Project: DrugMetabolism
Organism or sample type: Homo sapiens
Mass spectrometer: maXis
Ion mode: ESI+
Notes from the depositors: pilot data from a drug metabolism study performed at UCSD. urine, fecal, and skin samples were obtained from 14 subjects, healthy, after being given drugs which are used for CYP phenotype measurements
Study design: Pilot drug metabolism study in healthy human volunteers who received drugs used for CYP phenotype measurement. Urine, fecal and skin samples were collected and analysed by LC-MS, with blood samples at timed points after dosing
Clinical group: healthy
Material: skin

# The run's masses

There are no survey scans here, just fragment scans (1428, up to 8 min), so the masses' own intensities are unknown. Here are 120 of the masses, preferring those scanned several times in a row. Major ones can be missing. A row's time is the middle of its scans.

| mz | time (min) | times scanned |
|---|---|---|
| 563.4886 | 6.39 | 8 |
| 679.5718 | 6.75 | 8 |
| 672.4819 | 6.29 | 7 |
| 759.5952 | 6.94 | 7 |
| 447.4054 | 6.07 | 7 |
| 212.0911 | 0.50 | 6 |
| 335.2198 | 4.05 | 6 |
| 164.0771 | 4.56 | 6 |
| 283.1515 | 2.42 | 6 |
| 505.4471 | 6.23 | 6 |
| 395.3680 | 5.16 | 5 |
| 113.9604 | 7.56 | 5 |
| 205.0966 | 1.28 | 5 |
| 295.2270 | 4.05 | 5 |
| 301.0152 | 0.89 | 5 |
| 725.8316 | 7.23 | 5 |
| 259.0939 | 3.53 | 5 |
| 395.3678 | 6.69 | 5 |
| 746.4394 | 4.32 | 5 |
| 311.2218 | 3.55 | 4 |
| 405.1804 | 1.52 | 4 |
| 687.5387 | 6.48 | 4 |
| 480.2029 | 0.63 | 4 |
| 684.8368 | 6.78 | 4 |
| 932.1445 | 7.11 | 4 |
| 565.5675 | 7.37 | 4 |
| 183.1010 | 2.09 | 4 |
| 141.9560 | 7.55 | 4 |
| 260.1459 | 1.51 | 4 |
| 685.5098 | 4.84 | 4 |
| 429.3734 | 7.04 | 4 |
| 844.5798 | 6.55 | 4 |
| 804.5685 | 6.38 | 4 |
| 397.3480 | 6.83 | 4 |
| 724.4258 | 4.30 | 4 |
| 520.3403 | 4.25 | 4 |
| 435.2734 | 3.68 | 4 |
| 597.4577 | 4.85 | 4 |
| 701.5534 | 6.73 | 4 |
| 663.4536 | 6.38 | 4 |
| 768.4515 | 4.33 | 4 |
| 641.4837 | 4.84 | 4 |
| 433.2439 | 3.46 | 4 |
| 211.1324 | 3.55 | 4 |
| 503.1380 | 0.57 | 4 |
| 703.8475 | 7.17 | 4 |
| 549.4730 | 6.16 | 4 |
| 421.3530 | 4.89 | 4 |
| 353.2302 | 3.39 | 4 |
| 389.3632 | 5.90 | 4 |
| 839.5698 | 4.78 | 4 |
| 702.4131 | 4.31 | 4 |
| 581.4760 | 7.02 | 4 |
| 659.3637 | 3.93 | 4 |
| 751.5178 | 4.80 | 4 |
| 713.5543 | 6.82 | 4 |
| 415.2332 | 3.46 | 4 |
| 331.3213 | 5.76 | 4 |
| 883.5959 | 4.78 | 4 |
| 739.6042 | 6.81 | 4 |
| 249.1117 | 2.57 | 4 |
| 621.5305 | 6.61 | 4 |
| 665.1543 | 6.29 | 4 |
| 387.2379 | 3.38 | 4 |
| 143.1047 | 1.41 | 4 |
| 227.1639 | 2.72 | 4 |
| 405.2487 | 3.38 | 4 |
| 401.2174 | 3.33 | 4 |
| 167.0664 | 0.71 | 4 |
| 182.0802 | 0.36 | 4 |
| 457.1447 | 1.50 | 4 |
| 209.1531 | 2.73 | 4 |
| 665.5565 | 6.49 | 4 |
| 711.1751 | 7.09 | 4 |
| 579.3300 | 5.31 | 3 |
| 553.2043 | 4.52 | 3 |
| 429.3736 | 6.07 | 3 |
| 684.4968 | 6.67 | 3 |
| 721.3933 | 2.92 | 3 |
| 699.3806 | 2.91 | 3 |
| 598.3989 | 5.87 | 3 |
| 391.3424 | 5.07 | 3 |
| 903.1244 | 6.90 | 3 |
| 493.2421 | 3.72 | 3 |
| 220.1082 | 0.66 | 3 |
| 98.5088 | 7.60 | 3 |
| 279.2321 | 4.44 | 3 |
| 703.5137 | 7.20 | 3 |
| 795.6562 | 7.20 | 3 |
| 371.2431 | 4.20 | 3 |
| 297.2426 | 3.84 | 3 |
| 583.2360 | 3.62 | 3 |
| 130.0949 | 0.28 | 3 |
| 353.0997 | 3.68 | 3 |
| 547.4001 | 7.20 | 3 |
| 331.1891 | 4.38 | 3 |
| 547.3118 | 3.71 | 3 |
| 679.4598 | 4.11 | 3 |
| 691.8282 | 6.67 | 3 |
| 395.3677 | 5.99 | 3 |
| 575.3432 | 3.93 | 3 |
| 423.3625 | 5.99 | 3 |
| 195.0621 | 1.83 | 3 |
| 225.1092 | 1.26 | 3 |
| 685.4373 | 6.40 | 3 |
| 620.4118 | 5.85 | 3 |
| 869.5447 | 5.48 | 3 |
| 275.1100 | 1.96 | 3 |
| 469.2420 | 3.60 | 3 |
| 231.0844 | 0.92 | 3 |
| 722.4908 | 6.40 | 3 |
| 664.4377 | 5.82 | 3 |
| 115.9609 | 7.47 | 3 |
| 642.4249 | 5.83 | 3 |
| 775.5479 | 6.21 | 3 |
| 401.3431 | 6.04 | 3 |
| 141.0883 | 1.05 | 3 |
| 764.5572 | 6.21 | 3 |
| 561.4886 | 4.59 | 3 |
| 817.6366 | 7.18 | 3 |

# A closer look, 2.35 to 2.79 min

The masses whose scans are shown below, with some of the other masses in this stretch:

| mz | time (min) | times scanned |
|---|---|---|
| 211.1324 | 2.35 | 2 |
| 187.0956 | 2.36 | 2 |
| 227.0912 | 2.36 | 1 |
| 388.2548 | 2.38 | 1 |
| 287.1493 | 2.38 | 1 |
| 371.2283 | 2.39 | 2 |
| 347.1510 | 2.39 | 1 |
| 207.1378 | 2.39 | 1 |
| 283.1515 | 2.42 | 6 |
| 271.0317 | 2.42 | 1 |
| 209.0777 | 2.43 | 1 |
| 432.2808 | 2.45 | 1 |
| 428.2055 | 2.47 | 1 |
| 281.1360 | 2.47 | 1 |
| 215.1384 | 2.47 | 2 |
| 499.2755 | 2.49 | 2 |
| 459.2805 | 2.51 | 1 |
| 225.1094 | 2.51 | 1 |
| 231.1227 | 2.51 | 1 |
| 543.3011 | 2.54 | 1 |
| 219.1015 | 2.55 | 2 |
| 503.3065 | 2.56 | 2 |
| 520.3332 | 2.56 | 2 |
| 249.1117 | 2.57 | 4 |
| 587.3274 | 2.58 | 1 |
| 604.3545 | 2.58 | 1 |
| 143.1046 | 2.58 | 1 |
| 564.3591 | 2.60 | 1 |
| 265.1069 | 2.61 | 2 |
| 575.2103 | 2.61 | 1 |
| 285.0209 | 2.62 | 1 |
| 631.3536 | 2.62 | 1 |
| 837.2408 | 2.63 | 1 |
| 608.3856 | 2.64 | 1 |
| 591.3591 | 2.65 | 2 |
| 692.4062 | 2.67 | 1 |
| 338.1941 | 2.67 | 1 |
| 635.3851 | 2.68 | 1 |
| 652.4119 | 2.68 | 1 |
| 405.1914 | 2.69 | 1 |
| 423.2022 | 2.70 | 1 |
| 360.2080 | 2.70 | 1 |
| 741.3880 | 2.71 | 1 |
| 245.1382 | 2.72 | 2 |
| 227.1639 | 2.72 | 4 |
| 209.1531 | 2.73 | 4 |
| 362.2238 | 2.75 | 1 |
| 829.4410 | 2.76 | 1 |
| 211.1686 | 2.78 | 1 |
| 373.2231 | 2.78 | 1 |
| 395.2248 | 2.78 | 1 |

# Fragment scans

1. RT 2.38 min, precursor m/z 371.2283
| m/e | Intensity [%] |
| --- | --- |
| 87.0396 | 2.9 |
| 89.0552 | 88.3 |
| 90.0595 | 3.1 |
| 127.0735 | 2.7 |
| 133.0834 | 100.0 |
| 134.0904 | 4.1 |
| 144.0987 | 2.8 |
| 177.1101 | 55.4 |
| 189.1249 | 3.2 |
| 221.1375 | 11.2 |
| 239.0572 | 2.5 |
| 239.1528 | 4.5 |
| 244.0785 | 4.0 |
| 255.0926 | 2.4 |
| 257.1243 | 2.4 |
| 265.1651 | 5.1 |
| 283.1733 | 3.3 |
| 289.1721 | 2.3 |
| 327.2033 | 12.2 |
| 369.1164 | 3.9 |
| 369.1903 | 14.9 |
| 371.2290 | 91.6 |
Composition C16H35O9+; not identified further. This scan alone may not settle the call. Much of the strong signal is not assigned to this ion.

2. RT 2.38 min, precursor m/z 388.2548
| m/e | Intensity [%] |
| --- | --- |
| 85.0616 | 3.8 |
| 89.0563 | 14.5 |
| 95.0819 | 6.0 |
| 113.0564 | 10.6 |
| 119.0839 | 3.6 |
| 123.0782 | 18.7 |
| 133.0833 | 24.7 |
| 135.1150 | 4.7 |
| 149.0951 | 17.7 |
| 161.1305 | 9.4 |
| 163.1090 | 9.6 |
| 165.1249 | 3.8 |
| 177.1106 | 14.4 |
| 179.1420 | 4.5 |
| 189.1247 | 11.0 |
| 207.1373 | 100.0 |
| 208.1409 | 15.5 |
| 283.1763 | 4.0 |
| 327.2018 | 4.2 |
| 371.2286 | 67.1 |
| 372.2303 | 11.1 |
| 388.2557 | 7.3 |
Likely Octaethylene glycol, OCCOCCOCCOCCOCCOCCOCCOCCO (C16H34O9, [M+NH4]+). (p = 0.82). Class: Organooxygen compounds.
Chance of each structure for C16H34O9 [M+NH4]+: 0.82 Octaethylene glycol, OCCOCCOCCOCCOCCOCCOCCOCCO; 0.18 something else
Fragment ions: m/z 123.0782 C8H11O+; m/z 135.1150 C10H15+; m/z 149.0951 C10H13O+; m/z 161.1305 C12H17+; m/z 177.1106 C8H17O4+ from *CCOCCOCCOCCO; m/z 179.1420 C12H19O+; m/z 189.1247 C13H17O+; m/z 207.1373 C13H19O2+; m/z 327.2018 C14H31O8+ from *OCCOCCOCCOCCOCCOCCOCCO; m/z 371.2286 C16H35O9+ (loss of NH3); m/z 388.2557 C16H38NO9+ (precursor)

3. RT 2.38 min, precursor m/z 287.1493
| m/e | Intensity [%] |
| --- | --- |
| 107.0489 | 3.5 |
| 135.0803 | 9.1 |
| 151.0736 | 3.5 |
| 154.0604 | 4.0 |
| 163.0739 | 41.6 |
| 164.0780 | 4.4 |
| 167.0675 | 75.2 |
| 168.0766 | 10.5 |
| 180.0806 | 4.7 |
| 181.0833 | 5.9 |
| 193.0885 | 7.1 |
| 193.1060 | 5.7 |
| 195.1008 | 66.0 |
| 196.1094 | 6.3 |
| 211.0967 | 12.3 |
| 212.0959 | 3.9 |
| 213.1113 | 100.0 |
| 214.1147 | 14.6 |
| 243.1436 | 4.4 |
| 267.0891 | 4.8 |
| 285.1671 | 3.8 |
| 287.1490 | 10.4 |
[M+H]+ of C14H22O6; best candidate, uncertain: COc1cc(CCCO)cc(OC)c1OC(CO)CO. (p = 0.63). Class: Benzene and substituted derivatives.
Chance of each structure for C14H22O6 [M+H]+: 0.63 COc1cc(CCCO)cc(OC)c1OC(CO)CO; 0.37 something else
Fragment ions: m/z 135.0803 C9H11O+ (loss of C5H12O5); m/z 181.0833 C10H13O3+ (loss of C4H10O3); m/z 193.1060 C8H17O5+ (loss of C6H6O); m/z 195.1008 C11H15O3+ (loss of C3H8O3); m/z 211.0967 C11H15O4+ (loss of C3H8O2); m/z 213.1113 C11H17O4+ (loss of C3H6O2); m/z 287.1490 C14H23O6+ (precursor)

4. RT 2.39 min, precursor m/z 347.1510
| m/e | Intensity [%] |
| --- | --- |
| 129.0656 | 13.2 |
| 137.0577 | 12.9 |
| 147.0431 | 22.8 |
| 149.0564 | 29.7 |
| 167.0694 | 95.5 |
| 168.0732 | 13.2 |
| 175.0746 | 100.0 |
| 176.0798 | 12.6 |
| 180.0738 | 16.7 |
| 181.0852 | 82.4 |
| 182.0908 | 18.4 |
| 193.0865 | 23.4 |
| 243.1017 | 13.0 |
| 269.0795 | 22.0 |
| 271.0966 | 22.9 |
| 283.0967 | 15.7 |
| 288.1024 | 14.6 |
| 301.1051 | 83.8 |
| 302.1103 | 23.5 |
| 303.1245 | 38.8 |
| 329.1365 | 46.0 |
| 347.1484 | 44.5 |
C19H23O6+; most likely C19H22O6 as [M+H]+. No structure assigned. This scan alone may not settle the call. (p = 0.86).
Chance of each structure for C19H22O6 [M+H]+: 0.29 Oc1ccc2cc1-c1cc(ccc1O)CC(O)C(O)CC(O)C(O)C2; 0.09 Oc1ccc2cc1-c1cc(ccc1O)CC(O)C(O)C(O)CC(O)C2; 0.62 something else
Fragment ions: m/z 137.0577 C8H9O2+; m/z 147.0431 C9H7O2+; m/z 167.0694 C9H11O3+ (loss of C10H12O3); m/z 175.0746 C11H11O2+ (loss of C8H12O4); m/z 181.0852 C10H13O3+ (loss of C9H10O3); m/z 193.0865 C11H13O3+ (loss of C8H10O3); m/z 243.1017 C15H15O3+ (loss of C4H8O3); m/z 269.0795 C16H13O4+; m/z 271.0966 C16H15O4+ (loss of C3H8O2); m/z 283.0967 C17H15O4+; m/z 301.1051 C17H17O5+ (loss of C2H6O); m/z 303.1245 C17H19O5+ (loss of C2H4O); m/z 329.1365 C19H21O5+ (loss of H2O); m/z 347.1484 C19H23O6+ (precursor)

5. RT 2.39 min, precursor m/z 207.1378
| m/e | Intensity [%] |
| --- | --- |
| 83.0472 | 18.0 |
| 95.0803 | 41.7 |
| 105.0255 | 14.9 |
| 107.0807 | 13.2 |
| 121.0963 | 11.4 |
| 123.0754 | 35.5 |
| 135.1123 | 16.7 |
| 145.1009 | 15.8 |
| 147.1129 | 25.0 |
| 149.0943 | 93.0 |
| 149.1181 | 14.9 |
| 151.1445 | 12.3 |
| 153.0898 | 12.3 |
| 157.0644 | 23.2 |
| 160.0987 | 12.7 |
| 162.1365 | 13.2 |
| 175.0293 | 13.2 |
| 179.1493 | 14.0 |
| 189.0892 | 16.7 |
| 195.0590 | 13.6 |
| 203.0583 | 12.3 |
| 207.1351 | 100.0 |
Best ion formula, uncertain: C13H19O2+. Much of the strong signal is not assigned to this ion.

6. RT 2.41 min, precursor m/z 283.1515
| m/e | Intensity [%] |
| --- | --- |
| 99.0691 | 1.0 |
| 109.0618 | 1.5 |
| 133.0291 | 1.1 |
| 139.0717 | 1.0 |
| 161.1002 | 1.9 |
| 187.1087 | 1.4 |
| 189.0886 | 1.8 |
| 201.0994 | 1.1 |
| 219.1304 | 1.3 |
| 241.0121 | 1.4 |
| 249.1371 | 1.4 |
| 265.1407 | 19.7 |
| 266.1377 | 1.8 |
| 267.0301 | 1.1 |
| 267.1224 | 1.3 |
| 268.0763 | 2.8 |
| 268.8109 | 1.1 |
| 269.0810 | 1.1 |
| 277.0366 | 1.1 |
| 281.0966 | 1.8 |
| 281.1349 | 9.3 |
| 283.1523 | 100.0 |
Best ion formula, uncertain: C15H23O5+. This scan alone may not settle the call. (p = 0.80).
Chance of each structure for C15H22O5 [M+H]+: 0.11 artemisinin, CC1CCC2C(C)C(=O)OC3OC4(C)CCC1C32OO4; 0.05 11-O-debenzoyltashironin, CC1CCC2(O)C13CC(=O)C1(C)C(O)(OCC21C)C3O; 0.04 C=C1C(O)OC2OC3(C)CCC4C(C)CCC1C24OO3; 0.80 something else
Fragment ions: m/z 133.0291 C8H5O2+; m/z 189.0886 C12H13O2+; m/z 265.1407 C15H21O4+ (loss of H2O); m/z 267.1224 C14H19O5+ (loss of CH4); m/z 283.1523 C15H23O5+ (precursor)

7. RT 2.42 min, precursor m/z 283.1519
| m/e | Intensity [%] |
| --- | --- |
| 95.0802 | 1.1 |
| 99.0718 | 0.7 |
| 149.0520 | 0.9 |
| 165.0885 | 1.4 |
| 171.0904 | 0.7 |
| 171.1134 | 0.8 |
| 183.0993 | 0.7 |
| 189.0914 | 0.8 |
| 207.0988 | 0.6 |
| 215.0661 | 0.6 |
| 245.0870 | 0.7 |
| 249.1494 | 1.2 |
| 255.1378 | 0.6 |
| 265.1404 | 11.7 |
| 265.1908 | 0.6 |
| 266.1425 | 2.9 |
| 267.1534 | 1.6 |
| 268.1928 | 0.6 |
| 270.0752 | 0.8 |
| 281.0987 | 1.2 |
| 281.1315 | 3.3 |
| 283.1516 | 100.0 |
Best ion formula, uncertain: C15H23O5+. This scan alone may not settle the call. (p = 0.82).
Chance of each structure for C15H22O5 [M+H]+: 0.11 artemisinin, CC1CCC2C(C)C(=O)OC3OC4(C)CCC1C32OO4; 0.05 11-O-debenzoyltashironin, CC1CCC2(O)C13CC(=O)C1(C)C(O)(OCC21C)C3O; 0.04 C=C1C(O)OC2OC3(C)CCC4C(C)CCC1C24OO3; 0.80 something else
Fragment ions: m/z 165.0885 C10H13O2+ (loss of C5H10O3); m/z 183.0993 C10H15O3+ (loss of C5H8O2); m/z 189.0914 C12H13O2+; m/z 207.0988 C12H15O3+ (loss of C3H8O2); m/z 265.1404 C15H21O4+ (loss of H2O); m/z 283.1516 C15H23O5+ (precursor)

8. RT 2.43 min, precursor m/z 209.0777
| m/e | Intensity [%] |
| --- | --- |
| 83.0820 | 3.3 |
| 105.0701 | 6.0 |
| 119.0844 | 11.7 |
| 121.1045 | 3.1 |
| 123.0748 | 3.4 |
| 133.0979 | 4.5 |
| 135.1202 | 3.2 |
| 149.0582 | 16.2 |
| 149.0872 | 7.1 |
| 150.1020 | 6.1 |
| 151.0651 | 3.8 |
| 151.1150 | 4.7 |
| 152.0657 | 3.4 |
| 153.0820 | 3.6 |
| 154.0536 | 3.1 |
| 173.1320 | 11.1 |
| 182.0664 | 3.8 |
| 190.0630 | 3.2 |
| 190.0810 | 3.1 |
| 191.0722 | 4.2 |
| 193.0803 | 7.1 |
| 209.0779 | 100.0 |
Best ion formula, uncertain: C9H14NaO4+.

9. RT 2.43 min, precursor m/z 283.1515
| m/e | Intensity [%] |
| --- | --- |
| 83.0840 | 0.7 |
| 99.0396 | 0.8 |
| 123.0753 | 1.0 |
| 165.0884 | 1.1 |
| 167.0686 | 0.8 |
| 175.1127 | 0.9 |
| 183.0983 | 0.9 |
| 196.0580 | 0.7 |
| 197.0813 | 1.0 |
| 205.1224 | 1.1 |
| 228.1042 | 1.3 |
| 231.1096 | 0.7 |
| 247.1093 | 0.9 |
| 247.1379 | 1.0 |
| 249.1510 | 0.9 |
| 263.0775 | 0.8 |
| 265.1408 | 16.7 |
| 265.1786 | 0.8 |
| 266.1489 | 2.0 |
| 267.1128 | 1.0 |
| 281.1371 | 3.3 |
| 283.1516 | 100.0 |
Best ion formula, uncertain: C15H23O5+. This scan alone may not settle the call. (p = 0.82).
Chance of each structure for C15H22O5 [M+H]+: 0.11 artemisinin, CC1CCC2C(C)C(=O)OC3OC4(C)CCC1C32OO4; 0.05 11-O-debenzoyltashironin, CC1CCC2(O)C13CC(=O)C1(C)C(O)(OCC21C)C3O; 0.04 C=C1C(O)OC2OC3(C)CCC4C(C)CCC1C24OO3; 0.80 something else
Fragment ions: m/z 83.0840 C6H11+; m/z 167.0686 C9H11O3+ (loss of C6H12O2); m/z 175.1127 C12H15O+ (loss of C3H8O4); m/z 197.0813 C10H13O4+ (loss of C5H10O); m/z 205.1224 C13H17O2+ (loss of C2H6O3); m/z 265.1408 C15H21O4+ (loss of H2O); m/z 283.1516 C15H23O5+ (precursor)

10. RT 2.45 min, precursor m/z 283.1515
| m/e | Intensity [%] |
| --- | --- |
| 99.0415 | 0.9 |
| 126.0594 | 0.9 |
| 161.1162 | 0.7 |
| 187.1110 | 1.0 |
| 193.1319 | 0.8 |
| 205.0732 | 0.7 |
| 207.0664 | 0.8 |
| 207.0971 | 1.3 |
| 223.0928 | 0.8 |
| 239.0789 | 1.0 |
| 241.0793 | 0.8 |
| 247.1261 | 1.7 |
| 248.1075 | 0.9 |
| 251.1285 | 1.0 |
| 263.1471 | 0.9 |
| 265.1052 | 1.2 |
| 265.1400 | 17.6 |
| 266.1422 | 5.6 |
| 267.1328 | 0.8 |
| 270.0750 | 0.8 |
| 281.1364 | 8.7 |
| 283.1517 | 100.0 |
Best ion formula, uncertain: C15H23O5+. This scan alone may not settle the call. (p = 0.79).
Chance of each structure for C15H22O5 [M+H]+: 0.11 artemisinin, CC1CCC2C(C)C(=O)OC3OC4(C)CCC1C32OO4; 0.05 11-O-debenzoyltashironin, CC1CCC2(O)C13CC(=O)C1(C)C(O)(OCC21C)C3O; 0.04 C=C1C(O)OC2OC3(C)CCC4C(C)CCC1C24OO3; 0.80 something else
Fragment ions: m/z 161.1162 C8H17O3+ (loss of C7H6O2); m/z 187.1110 C13H15O+; m/z 251.1285 C14H19O4+ (loss of CH4O); m/z 265.1400 C15H21O4+ (loss of H2O); m/z 283.1517 C15H23O5+ (precursor)

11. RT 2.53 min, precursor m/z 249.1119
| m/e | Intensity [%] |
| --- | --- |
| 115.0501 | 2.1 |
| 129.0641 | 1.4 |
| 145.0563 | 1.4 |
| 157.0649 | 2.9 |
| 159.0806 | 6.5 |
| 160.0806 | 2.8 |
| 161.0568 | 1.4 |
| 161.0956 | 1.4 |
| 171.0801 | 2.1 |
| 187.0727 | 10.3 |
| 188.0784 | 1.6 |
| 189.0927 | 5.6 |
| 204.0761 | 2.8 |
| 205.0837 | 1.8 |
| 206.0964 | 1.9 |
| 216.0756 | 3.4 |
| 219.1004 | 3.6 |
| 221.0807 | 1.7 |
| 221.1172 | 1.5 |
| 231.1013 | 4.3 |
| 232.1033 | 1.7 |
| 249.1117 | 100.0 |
Composition C14H17O4+; not identified further. (p = 1.00).
Fragment ions: m/z 157.0649 C11H9O+ (loss of C3H8O3); m/z 159.0806 C11H11O+ (loss of C3H6O3); m/z 161.0956 C11H13O+ (loss of C3H4O3); m/z 171.0801 C12H11O+ (loss of C2H6O3); m/z 187.0727 C12H11O2+ (loss of C2H6O2); m/z 205.0837 C12H13O3+ (loss of C2H4O); m/z 219.1004 C13H15O3+ (loss of CH2O); m/z 221.0807 C12H13O4+ (loss of C2H4); m/z 221.1172 C13H17O3+ (loss of CO); m/z 231.1013 C14H15O3+ (loss of H2O); m/z 249.1117 C14H17O4+ (precursor)

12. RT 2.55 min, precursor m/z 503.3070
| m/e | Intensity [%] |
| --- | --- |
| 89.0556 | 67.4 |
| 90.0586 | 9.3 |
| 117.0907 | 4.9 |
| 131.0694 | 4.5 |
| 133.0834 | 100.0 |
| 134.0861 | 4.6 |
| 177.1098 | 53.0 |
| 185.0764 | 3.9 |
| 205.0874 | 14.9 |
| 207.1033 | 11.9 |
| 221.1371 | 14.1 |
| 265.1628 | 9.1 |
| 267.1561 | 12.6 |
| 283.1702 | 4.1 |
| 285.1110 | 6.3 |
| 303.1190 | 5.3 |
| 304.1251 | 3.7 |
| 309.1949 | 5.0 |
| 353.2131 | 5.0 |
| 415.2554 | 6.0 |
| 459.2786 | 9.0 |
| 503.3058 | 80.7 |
Composition C22H47O12+; not identified further. This scan alone may not settle the call.

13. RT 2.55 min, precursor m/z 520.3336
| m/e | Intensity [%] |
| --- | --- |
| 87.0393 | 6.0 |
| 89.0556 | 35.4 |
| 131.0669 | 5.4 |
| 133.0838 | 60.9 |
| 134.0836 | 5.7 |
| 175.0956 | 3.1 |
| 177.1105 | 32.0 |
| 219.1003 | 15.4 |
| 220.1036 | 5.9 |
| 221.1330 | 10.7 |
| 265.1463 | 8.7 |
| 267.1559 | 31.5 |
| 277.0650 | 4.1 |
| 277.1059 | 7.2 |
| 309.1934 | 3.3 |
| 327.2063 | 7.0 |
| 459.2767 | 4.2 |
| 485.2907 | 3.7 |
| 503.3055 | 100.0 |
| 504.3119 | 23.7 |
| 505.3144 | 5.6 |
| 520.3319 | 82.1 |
Likely undecaethylene glycol, OCCOCCOCCOCCOCCOCCOCCOCCOCCOCCOCCO (C22H46O12, [M+NH4]+). (p = 0.83). Class: Organooxygen compounds.
Chance of each structure for C22H46O12 [M+NH4]+: 0.83 undecaethylene glycol, OCCOCCOCCOCCOCCOCCOCCOCCOCCOCCOCCO; 0.17 something else
Fragment ions: m/z 133.0838 C6H13O3+ from *CCOCCOCCO; m/z 177.1105 C8H17O4+ from *CCOCCOCCOCCO; m/z 219.1003 C13H15O3+; m/z 221.1330 C17H17+; m/z 267.1559 C15H23O4+; m/z 277.1059 C15H17O5+; m/z 459.2767 C20H43O11+ from *OCCOCCOCCOCCOCCOCCOCCOCCOCCOCCO; m/z 503.3055 C22H47O12+ (loss of NH3); m/z 520.3319 C22H50NO12+ (precursor)

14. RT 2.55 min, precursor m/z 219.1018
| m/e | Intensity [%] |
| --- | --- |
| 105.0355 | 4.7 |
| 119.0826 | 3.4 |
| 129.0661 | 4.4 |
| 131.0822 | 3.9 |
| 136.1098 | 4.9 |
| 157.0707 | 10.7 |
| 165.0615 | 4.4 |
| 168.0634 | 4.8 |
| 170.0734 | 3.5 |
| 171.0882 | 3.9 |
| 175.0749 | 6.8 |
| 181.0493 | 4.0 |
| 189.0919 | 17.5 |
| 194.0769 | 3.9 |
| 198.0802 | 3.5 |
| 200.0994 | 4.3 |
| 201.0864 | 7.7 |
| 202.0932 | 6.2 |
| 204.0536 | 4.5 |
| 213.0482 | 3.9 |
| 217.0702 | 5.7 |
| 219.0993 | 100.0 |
Best ion formula, uncertain: C13H15O3+.

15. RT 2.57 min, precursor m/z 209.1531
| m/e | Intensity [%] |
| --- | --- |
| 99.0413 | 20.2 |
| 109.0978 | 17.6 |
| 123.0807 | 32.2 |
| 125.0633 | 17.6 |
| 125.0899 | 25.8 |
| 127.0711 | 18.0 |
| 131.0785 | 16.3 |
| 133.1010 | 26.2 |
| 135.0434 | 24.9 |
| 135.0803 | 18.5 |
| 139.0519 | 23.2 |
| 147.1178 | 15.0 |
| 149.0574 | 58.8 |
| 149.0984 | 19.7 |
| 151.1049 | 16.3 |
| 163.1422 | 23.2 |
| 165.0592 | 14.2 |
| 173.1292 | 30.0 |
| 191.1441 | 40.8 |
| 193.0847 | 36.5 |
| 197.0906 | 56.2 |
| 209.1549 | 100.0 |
Best ion formula, uncertain: C13H21O2+.

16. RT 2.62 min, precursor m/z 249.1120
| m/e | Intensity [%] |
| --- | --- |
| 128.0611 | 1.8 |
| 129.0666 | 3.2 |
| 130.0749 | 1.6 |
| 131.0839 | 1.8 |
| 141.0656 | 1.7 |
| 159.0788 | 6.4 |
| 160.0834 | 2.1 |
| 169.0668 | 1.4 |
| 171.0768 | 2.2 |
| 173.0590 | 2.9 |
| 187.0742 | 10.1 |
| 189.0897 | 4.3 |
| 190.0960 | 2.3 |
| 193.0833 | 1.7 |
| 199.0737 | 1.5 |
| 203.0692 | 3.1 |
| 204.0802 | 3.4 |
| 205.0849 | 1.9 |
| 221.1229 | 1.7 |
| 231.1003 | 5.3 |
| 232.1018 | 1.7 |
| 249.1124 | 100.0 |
Composition C14H17O4+; not identified further. (p = 1.00).
Fragment ions: m/z 131.0839 C10H11+ (loss of C4H6O4); m/z 159.0788 C11H11O+ (loss of C3H6O3); m/z 173.0590 C11H9O2+ (loss of C3H8O2); m/z 187.0742 C12H11O2+ (loss of C2H6O2); m/z 189.0897 C12H13O2+ (loss of C2H4O2); m/z 193.0833 C11H13O3+ (loss of C3H4O); m/z 199.0737 C13H11O2+; m/z 203.0692 C12H11O3+ (loss of C2H6O); m/z 205.0849 C12H13O3+ (loss of C2H4O); m/z 231.1003 C14H15O3+ (loss of H2O); m/z 249.1124 C14H17O4+ (precursor)

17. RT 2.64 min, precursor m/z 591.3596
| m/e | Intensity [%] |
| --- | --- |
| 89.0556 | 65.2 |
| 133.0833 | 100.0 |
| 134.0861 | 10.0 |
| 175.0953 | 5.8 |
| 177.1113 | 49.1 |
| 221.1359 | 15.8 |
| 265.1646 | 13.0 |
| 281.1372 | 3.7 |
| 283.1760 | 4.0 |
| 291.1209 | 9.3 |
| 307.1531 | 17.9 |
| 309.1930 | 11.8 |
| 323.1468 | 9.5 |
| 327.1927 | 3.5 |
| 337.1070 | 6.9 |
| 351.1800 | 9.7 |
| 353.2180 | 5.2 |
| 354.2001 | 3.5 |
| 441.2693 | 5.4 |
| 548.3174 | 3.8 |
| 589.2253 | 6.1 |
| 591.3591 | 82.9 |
Composition C26H55O14+; not identified further. This scan alone may not settle the call.

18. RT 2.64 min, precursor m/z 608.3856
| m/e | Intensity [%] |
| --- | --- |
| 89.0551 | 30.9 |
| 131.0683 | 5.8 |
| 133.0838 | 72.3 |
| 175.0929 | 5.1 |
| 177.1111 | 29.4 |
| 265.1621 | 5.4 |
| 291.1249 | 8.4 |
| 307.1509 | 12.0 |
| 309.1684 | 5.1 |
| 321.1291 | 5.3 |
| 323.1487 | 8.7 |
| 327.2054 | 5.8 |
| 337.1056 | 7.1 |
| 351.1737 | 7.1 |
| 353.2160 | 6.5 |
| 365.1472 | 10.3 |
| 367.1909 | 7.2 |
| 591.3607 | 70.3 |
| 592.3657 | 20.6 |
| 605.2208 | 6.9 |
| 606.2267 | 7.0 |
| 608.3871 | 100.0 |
Likely HO-PEG13-OH, OCCOCCOCCOCCOCCOCCOCCOCCOCCOCCOCCOCCOCCO (C26H54O14, [M+NH4]+). (p = 0.80). Class: Organooxygen compounds.
Chance of each structure for C26H54O14 [M+NH4]+: 0.80 HO-PEG13-OH, OCCOCCOCCOCCOCCOCCOCCOCCOCCOCCOCCOCCOCCO; 0.20 something else
Fragment ions: m/z 131.0683 C6H11O3+; m/z 133.0838 C6H13O3+ from *CCOCCOCCO; m/z 177.1111 C8H17O4+ from *CCOCCOCCOCCO; m/z 265.1621 C12H25O6+ from *CCOCCOCCOCCOCCOCCO; m/z 307.1509 C17H23O5+; m/z 309.1684 C17H25O5+; m/z 323.1487 C17H23O6+; m/z 591.3607 C26H55O14+ (loss of NH3); m/z 608.3871 C26H58NO14+ (precursor)

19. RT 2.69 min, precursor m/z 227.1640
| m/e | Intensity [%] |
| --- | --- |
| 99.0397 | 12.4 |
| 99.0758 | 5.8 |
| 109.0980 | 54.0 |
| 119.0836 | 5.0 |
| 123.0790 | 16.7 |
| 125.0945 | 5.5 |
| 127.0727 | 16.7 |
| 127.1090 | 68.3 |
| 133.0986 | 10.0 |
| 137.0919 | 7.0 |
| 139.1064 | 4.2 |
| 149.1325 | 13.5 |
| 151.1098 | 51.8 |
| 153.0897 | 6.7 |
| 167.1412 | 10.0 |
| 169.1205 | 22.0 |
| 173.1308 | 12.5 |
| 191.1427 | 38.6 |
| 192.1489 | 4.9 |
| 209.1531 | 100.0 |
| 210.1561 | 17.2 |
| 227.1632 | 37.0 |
C13H23O3+; most likely C13H22O3 as [M+H]+. No structure assigned. (p = 0.97).
Fragment ions: m/z 119.0836 C9H11+; m/z 123.0790 C8H11O+ (loss of C5H12O2); m/z 125.0945 C8H13O+ (loss of C5H10O2); m/z 149.1325 C11H17+ (loss of C2H6O3); m/z 151.1098 C10H15O+ (loss of C3H8O2); m/z 153.0897 C9H13O2+ (loss of C4H10O); m/z 167.1412 C11H19O+ (loss of C2H4O2); m/z 169.1205 C10H17O2+ (loss of C3H6O); m/z 173.1308 C13H17+ (loss of 3 H2O); m/z 191.1427 C13H19O+ (loss of 2 H2O); m/z 209.1531 C13H21O2+ (loss of H2O); m/z 227.1632 C13H23O3+ (precursor)

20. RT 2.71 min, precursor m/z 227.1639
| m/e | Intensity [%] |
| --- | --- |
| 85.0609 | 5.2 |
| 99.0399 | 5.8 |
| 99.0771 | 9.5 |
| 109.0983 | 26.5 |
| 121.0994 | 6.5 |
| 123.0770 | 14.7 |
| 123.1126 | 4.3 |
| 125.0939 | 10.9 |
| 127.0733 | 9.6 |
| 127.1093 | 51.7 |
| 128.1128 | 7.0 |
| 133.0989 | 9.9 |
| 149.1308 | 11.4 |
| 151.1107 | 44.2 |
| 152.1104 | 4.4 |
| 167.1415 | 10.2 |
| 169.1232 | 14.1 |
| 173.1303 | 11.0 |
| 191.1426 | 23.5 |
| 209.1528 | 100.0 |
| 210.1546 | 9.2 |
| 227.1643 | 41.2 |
C13H23O3+; most likely C13H22O3 as [M+H]+. No structure assigned. (p = 0.88).
Chance of each structure for C13H22O3 [M+H]+: 0.19 6,6-dimethyl-2,5,10-undecanetrione, CC(=O)CCCC(C)(C)C(=O)CCC(C)=O; 0.81 something else
Fragment ions: m/z 121.0994 C9H13+ (loss of C4H10O3); m/z 125.0939 C8H13O+ (loss of C5H10O2); m/z 127.0733 C7H11O2+ (loss of C6H12O); m/z 133.0989 C10H13+; m/z 149.1308 C11H17+ (loss of C2H6O3); m/z 151.1107 C10H15O+ (loss of C3H8O2); m/z 167.1415 C11H19O+ (loss of C2H4O2); m/z 169.1232 C10H17O2+ (loss of C3H6O); m/z 173.1303 C13H17+ (loss of 3 H2O); m/z 191.1426 C13H19O+ (loss of 2 H2O); m/z 209.1528 C13H21O2+ (loss of H2O); m/z 227.1643 C13H23O3+ (precursor)

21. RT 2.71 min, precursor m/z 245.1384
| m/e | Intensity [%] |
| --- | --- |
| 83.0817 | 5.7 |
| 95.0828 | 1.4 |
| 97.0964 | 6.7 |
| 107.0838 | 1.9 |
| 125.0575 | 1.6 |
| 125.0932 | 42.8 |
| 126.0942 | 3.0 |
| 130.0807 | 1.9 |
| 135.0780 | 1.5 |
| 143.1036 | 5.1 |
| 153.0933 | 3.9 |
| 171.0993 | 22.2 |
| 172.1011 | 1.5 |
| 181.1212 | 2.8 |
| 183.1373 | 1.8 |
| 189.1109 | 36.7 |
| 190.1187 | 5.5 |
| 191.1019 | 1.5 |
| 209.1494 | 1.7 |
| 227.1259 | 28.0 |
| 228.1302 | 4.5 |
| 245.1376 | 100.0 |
Best ion formula, uncertain: C12H21O5+. This scan alone may not settle the call. (p = 0.87).
Fragment ions: m/z 107.0838 C8H11+ (loss of C4H10O5); m/z 171.0993 C9H15O3+ (loss of C3H6O2); m/z 181.1212 C11H17O2+ (loss of CH2O2 + H2O); m/z 183.1373 C11H19O2+ (loss of CH2O3); m/z 189.1109 C9H17O4+ (loss of C3H4O); m/z 227.1259 C12H19O4+ (loss of H2O); m/z 245.1376 C12H21O5+ (precursor)

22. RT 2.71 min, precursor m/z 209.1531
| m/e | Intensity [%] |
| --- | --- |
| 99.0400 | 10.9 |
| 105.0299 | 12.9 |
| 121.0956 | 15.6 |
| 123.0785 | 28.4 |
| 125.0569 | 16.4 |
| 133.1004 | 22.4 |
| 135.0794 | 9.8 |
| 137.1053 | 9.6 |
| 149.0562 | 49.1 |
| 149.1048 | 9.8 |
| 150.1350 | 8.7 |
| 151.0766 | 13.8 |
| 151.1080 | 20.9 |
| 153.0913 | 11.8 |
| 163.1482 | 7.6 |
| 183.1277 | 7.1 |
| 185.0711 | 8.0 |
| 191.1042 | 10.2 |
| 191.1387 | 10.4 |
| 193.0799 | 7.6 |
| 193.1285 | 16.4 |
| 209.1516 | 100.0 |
Best ion formula, uncertain: C13H21O2+.

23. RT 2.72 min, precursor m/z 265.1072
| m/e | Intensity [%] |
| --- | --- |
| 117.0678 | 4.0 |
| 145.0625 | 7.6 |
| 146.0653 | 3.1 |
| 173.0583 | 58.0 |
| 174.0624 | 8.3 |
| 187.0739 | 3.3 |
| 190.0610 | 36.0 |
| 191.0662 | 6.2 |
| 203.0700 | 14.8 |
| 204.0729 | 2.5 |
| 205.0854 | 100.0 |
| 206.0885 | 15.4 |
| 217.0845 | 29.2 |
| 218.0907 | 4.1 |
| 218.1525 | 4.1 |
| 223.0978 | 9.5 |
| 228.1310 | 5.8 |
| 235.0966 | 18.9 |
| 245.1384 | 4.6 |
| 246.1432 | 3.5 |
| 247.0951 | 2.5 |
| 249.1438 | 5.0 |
Composition C14H17O5+; not identified further. (p = 1.00).
Fragment ions: m/z 145.0625 C10H9O+ (loss of C4H8O4); m/z 173.0583 C11H9O2+ (loss of C3H8O3); m/z 203.0700 C12H11O3+ (loss of C2H6O2); m/z 205.0854 C12H13O3+ (loss of C2H4O2); m/z 217.0845 C13H13O3+ (loss of CH4O2); m/z 223.0978 C12H15O4+ (loss of C2H2O); m/z 235.0966 C13H15O4+ (loss of CH2O)

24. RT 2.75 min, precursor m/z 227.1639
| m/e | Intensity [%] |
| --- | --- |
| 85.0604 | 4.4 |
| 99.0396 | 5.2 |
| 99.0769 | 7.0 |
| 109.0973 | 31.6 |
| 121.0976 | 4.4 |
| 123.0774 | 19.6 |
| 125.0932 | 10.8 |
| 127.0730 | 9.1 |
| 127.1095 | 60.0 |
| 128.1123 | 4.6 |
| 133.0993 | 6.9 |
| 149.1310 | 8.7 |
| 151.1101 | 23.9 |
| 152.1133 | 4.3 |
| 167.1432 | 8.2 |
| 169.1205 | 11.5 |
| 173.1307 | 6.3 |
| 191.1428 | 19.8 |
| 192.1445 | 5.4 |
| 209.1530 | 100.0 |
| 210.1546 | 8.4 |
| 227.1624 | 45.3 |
C13H23O3+; most likely C13H22O3 as [M+H]+. No structure assigned. (p = 0.97).
Fragment ions: m/z 127.1095 C8H15O+ (loss of C5H8O2); m/z 133.0993 C10H13+; m/z 149.1310 C11H17+ (loss of C2H6O3); m/z 151.1101 C10H15O+ (loss of C3H8O2); m/z 167.1432 C11H19O+ (loss of C2H4O2); m/z 169.1205 C10H17O2+ (loss of C3H6O); m/z 173.1307 C13H17+ (loss of 3 H2O); m/z 191.1428 C13H19O+ (loss of 2 H2O); m/z 209.1530 C13H21O2+ (loss of H2O); m/z 227.1624 C13H23O3+ (precursor)

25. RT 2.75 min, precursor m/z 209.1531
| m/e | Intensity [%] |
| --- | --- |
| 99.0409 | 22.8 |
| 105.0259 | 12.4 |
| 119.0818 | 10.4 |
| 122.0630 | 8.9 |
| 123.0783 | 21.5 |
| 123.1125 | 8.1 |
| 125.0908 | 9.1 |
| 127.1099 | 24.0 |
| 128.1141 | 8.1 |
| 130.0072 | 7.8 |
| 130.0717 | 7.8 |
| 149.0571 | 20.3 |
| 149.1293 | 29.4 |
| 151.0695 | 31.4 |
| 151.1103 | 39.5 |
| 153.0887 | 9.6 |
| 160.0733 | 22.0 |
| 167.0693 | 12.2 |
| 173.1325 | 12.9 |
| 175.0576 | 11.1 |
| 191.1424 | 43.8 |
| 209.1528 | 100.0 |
Composition C13H21O2+; not identified further.

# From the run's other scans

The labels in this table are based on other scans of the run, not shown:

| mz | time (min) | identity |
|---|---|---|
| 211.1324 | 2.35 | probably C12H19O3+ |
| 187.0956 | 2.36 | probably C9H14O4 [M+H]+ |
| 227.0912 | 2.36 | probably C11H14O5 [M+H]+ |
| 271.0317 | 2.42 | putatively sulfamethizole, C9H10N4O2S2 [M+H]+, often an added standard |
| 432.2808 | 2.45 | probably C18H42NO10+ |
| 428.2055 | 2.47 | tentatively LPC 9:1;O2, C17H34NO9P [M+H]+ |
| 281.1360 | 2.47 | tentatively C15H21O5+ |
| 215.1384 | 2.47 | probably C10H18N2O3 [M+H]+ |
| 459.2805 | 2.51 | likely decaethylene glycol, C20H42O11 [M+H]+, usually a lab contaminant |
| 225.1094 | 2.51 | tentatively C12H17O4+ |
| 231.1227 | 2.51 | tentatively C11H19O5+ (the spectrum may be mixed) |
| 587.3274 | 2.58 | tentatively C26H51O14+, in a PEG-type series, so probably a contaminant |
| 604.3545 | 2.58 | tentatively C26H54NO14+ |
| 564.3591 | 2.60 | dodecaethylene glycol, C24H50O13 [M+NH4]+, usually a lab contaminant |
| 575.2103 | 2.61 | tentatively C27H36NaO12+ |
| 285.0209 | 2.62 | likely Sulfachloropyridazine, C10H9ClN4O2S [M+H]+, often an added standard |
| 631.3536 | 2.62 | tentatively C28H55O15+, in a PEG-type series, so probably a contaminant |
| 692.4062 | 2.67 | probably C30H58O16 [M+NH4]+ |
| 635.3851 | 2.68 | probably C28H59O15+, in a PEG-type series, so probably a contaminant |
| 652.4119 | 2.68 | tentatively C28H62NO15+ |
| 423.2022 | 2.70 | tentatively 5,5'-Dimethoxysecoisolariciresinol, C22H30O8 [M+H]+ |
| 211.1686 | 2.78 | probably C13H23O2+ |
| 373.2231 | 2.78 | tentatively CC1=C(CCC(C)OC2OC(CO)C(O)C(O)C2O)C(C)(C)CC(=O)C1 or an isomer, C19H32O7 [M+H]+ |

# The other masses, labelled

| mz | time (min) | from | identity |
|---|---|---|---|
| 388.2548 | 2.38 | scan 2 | likely Octaethylene glycol, C16H34O9 [M+NH4]+, usually a lab contaminant |
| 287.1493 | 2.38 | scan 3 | tentatively COc1cc(CCCO)cc(OC)c1OC(CO)CO, C14H22O6 [M+H]+ |
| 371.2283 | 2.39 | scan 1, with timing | probably [M+H]+ of the molecule that gives 388.2548 (likely Octaethylene glycol), usually a lab contaminant |
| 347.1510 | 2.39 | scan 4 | probably C19H22O6 [M+H]+ |
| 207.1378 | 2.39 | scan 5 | tentatively C13H19O2+ (the spectrum may be mixed) |
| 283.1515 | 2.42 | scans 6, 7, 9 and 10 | tentatively C15H23O5+ |
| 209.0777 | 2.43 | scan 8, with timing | probably [M+Na]+ of the molecule that gives 187.0956 (C9H14O4) |
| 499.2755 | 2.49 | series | likely an ethoxylated polymer, one of a series 44.026 Da apart in neutral mass |
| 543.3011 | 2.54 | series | likely an ethoxylated polymer, one of a series 44.026 Da apart in neutral mass |
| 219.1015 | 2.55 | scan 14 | tentatively C13H15O3+ |
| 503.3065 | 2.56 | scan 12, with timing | probably [M+H]+ of the molecule that gives 520.3332 (likely undecaethylene glycol), usually a lab contaminant |
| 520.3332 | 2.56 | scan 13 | likely undecaethylene glycol, C22H46O12 [M+NH4]+, usually a lab contaminant |
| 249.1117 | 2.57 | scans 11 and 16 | C14H17O4+ |
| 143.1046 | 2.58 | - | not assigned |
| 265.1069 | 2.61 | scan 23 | C14H17O5+ |
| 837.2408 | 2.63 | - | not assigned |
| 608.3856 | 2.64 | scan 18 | likely HO-PEG13-OH, C26H54O14 [M+NH4]+, usually a lab contaminant |
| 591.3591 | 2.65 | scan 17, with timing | probably [M+H]+ of the molecule that gives 608.3856 (likely HO-PEG13-OH), usually a lab contaminant |
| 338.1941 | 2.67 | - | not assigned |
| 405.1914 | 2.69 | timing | probably [M+H-H2O]+ of the molecule that gives 423.2022 (tentatively 5,5'-Dimethoxysecoisolariciresinol) |
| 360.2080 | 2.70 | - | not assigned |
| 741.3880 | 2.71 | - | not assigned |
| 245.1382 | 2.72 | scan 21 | tentatively C12H21O5+ |
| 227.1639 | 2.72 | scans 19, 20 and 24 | probably C13H22O3 [M+H]+ |
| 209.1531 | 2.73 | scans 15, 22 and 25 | tentatively C13H21O2+ |
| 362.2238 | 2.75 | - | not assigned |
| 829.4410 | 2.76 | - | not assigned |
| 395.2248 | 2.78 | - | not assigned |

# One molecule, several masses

- At 2.36 min, 2 masses probably come from one molecule, C9H14O4: 187.0956 [M+H]+ and 209.0777 [M+Na]+.
- At 2.38 min, 2 masses probably come from one molecule, likely Octaethylene glycol (C16H34O9), usually a lab contaminant: 388.2548 [M+NH4]+ and 371.2283 [M+H]+.
- At 2.56 min, 2 masses probably come from one molecule, likely undecaethylene glycol (C22H46O12), usually a lab contaminant: 520.3332 [M+NH4]+ and 503.3065 [M+H]+.
- At 2.64 min, 2 masses probably come from one molecule, likely HO-PEG13-OH (C26H54O14), usually a lab contaminant: 608.3856 [M+NH4]+ and 591.3591 [M+H]+.
- At 2.70 min, 2 masses probably come from one molecule, tentatively 5,5'-Dimethoxysecoisolariciresinol (C22H30O8): 423.2022 [M+H]+ and 405.1914 [M+H-H2O]+.